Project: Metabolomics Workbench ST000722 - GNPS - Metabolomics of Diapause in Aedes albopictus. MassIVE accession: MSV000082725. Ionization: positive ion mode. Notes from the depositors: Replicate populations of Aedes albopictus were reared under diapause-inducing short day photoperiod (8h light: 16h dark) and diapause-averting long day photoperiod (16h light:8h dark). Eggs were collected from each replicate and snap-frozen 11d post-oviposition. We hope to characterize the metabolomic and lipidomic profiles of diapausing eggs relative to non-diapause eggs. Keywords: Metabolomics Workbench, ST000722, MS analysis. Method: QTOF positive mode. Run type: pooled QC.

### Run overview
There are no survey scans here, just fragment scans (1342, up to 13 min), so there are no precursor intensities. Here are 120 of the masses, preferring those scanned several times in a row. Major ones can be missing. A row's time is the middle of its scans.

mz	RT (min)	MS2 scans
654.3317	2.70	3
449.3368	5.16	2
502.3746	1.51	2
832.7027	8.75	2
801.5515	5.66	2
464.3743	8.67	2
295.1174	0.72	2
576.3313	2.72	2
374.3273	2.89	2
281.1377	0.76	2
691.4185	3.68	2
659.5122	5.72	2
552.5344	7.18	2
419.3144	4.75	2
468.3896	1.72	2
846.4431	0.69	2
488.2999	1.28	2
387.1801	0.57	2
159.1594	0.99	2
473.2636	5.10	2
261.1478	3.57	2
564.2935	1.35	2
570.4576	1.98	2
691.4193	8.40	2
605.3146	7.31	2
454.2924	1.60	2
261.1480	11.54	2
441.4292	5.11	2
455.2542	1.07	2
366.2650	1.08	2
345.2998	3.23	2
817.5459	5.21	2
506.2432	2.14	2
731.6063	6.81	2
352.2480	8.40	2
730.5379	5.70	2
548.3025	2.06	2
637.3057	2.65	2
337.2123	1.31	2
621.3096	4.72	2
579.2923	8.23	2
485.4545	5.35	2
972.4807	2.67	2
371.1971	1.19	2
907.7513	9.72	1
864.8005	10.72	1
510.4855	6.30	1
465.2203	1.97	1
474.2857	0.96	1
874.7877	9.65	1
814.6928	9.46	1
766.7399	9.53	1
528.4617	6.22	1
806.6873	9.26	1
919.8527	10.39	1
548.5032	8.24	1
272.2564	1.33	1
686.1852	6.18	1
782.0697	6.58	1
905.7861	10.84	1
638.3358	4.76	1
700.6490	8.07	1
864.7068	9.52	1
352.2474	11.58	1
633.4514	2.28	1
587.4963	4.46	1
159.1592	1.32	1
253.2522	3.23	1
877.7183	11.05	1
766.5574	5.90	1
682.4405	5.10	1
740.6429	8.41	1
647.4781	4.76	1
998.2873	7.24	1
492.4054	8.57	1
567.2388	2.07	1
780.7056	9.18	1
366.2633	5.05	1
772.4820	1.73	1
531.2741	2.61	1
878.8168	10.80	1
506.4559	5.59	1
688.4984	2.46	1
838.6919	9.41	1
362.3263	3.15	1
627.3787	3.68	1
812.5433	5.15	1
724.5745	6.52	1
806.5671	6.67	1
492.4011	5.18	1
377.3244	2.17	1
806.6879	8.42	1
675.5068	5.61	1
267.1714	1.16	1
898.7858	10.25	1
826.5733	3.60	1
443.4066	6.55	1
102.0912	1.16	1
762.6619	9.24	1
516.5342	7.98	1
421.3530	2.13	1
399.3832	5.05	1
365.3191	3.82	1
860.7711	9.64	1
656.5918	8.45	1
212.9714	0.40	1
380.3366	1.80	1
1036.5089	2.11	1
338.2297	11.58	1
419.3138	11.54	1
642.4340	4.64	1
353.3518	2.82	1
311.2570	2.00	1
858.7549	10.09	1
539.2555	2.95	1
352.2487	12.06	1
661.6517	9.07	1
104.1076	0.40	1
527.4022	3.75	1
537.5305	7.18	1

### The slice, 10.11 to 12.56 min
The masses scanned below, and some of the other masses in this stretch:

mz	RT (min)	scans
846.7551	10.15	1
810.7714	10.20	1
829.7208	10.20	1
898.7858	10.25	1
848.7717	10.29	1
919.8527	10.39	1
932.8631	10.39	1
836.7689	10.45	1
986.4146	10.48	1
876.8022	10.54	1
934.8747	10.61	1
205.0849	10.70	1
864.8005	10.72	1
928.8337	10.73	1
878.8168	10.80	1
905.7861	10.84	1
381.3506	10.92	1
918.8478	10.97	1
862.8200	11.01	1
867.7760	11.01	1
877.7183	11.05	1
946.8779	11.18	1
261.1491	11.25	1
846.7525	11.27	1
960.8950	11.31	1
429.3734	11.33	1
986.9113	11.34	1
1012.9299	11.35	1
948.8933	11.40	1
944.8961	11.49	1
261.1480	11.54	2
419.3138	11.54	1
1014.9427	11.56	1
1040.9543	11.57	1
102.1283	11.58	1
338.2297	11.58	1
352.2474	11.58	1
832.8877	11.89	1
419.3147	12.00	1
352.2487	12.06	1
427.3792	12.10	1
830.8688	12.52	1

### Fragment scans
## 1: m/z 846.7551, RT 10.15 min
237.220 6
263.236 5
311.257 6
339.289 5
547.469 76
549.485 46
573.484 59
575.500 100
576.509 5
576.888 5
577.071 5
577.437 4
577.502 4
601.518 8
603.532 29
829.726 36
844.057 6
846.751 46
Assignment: [M+NH4]+ of TG 50:3, C53H96O6 (rule-based lipid annotation). Only the total of carbons and double bonds is known.
Peaks:
- m/z 237.220 C16H29O+
- m/z 263.236 C18H31O+
- m/z 311.257 C19H35O3+
- m/z 339.289 C21H39O3+
- m/z 547.469 C35H63O4+
- m/z 549.485 C35H65O4+
- m/z 575.500 C37H67O4+
- m/z 601.518 C39H69O4+
- m/z 603.532 C39H71O4+
- m/z 829.726 C53H97O6+
- m/z 846.751 C53H100NO6+ precursor

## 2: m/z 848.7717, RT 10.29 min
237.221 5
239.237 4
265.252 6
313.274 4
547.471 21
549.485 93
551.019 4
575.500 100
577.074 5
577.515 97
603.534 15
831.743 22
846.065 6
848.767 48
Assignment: triacylglycerol; TG 50:2; C53H98O6; [M+NH4]+.
Peaks:
- m/z 237.221 C16H29O+
- m/z 265.252 C18H33O+
- m/z 547.471 C35H63O4+
- m/z 549.485 C35H65O4+
- m/z 575.500 C37H67O4+
- m/z 603.534 C39H71O4+
- m/z 831.743 C53H99O6+
- m/z 848.767 C53H102NO6+ precursor

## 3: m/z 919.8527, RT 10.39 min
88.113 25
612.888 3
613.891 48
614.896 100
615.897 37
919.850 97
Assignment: Ion formula probably C58H112NO6+. What was isolated is the M+1 isotope of that ion.

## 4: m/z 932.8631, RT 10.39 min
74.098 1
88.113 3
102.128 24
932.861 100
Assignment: Ion formula probably C59H114NO6+. (p = 0.80)

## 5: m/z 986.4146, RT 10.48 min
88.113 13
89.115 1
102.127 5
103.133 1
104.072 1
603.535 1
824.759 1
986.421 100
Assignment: By mass alone: 102.127 C6H16N+, 88.113 C5H14N+. No confident formula. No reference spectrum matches.

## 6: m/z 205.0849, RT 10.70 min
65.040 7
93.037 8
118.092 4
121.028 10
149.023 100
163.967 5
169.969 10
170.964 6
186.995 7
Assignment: [M+H-H2O]+ of C12H14O4; probably Monobutyl phthalate, CCCCOC(=O)c1ccccc1C(=O)O or a near isomer. (p = 0.83). Class: Benzene and substituted derivatives.
Ranked candidates for C12H14O4 [M+H-H2O]+:
- Monobutyl phthalate, CCCCOC(=O)c1ccccc1C(=O)O: 0.39
- something else: 0.61
Peaks:
- m/z 121.028 C7H5O2+
- m/z 149.023 C8H5O3+

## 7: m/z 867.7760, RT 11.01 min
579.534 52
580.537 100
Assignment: Composition C55H104NaO5+; not identified further. Another ion of the same compound would help confirm this.

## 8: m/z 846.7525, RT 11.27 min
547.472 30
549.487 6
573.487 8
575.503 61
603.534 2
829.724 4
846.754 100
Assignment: [M+NH4]+ of TG 50:3, C53H96O6 (rule-based lipid annotation). Sum composition; the individual chains are not resolved.
Peaks:
- m/z 547.472 C35H63O4+
- m/z 549.487 C35H65O4+
- m/z 573.487 C37H65O4+
- m/z 575.503 C37H67O4+
- m/z 829.724 C53H97O6+
- m/z 846.754 C53H100NO6+ precursor

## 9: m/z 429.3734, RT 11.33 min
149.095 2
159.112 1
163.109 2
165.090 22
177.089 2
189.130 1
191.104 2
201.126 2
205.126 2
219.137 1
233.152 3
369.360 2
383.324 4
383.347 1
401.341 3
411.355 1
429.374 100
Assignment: Composition C29H49O2+; not identified further. (p = 0.96). Class: Prenol lipids. A better scan would help confirm this.
Ranked candidates for C29H48O2 [M+H]+:
- Cc1c(C)c2c(c(C)c1O)CCC(C)(C=CCC(C)CCCC(C)CCCC(C)C)O2: 0.23
- something else: 0.77
Peaks:
- m/z 165.090 C10H13O2+
- m/z 201.126 C14H17O+
- m/z 233.152 C15H21O2+
- m/z 401.341 C27H45O2+
- m/z 429.374 C29H49O2+ precursor

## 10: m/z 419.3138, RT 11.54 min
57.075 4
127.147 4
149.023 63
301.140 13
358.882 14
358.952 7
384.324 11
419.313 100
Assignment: [M+H]+ of C26H42O4; a weak lead is Diisononyl phthalate, CC(C)CCCCCCOC(=O)c1ccccc1C(=O)OCCCCCCC(C)C or something close to it. (p = 0.69). Class: Benzene and substituted derivatives. A better scan would help confirm this.
Peaks:
- m/z 149.023 C8H5O3+
- m/z 419.313 C26H43O4+ precursor

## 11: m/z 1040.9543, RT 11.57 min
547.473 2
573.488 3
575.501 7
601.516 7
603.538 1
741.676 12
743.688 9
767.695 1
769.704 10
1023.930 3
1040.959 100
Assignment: Ion C67H126NO6+, likely [M+NH4]+ of C67H122O6; structure open. (p = 0.94). Class: Glycerolipids.
Peaks:
- m/z 573.488 C37H65O4+
- m/z 575.501 C37H67O4+
- m/z 601.516 C39H69O4+
- m/z 603.538 C39H71O4+
- m/z 741.676 C49H89O4+
- m/z 743.688 C49H91O4+
- m/z 767.695 C51H91O4+
- m/z 769.704 C51H93O4+
- m/z 1023.930 C67H123O6+
- m/z 1040.959 C67H126NO6+ precursor

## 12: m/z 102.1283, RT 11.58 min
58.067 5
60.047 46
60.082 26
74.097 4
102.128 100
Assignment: Ion formula probably C6H16N+.

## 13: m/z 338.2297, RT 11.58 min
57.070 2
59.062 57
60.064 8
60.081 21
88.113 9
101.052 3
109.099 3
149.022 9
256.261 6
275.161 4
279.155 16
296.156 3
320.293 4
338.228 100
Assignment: Losses from the precursor: C3H9N to 279.155. By mass alone: 88.113 C5H14N+, 60.081 C3H10N+. No confident formula. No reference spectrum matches.

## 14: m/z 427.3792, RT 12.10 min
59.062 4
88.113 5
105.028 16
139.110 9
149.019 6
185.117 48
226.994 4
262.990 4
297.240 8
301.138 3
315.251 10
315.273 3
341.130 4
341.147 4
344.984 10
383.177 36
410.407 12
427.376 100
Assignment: Ion C26H51O4+, likely [M+H]+ of C26H50O4; structure open.

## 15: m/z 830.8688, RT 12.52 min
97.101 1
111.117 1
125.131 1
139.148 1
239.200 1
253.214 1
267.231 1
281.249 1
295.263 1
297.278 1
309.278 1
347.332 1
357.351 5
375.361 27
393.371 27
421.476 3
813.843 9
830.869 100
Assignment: Ion C56H112NO2+, likely [M+NH4]+ of C56H108O2; structure open. (p = 0.76).
Peaks:
- m/z 97.101 C7H13+
- m/z 111.117 C8H15+
- m/z 139.148 C10H19+
- m/z 239.200 C15H27O2+
- m/z 267.231 C17H31O2+
- m/z 281.249 C18H33O2+
- m/z 295.263 C19H35O2+
- m/z 297.278 C19H37O2+
- m/z 309.278 C20H37O2+
- m/z 347.332 C24H43O+
- m/z 357.351 C26H45+
- m/z 375.361 C26H47O+
- m/z 393.371 C26H49O2+
- m/z 421.476 C30H61+
- m/z 813.843 C56H109O2+
- m/z 830.869 C56H112NO2+ precursor

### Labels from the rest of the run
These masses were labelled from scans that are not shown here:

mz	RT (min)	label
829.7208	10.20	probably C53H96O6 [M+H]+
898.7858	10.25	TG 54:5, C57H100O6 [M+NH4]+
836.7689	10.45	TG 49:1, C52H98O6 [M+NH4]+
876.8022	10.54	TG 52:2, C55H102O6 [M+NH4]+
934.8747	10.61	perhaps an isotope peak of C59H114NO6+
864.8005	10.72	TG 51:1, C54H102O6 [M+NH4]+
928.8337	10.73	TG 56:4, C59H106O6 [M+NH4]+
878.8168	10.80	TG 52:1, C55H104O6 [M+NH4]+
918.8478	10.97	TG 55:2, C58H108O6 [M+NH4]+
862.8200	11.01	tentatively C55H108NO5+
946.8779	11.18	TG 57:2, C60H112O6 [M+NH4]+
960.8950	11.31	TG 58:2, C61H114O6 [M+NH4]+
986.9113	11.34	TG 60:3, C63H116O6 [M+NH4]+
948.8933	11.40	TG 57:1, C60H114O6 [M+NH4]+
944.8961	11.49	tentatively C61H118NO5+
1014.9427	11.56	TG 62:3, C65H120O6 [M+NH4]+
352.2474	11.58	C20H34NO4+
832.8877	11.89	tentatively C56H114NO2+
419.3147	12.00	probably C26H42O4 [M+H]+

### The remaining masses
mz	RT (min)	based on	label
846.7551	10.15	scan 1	TG 50:3, C53H96O6 [M+NH4]+
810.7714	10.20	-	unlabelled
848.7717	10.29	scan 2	TG 50:2, C53H98O6 [M+NH4]+
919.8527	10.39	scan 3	perhaps an isotope peak of C58H112NO6+
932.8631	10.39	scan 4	tentatively C59H114NO6+
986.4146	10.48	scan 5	unlabelled
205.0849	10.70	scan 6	likely Monobutyl phthalate or an isomer, C12H14O4 [M+H-H2O]+, usually a lab contaminant
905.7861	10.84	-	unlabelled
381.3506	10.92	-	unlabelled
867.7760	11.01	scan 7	probably C55H104NaO5+
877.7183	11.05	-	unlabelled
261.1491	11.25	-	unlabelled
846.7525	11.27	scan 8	TG 50:3, C53H96O6 [M+NH4]+
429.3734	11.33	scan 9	probably C29H49O2+
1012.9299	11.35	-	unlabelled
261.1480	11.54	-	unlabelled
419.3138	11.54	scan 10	tentatively Diisononyl phthalate or an isomer, C26H42O4 [M+H]+, usually a lab contaminant
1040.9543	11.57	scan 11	probably C67H122O6 [M+NH4]+
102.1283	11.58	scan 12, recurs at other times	tentatively C6H16N+ (perhaps background, or a peak's tail)
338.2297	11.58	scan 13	unlabelled
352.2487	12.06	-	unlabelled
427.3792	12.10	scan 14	probably C26H50O4 [M+H]+
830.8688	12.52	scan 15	probably C56H108O2 [M+NH4]+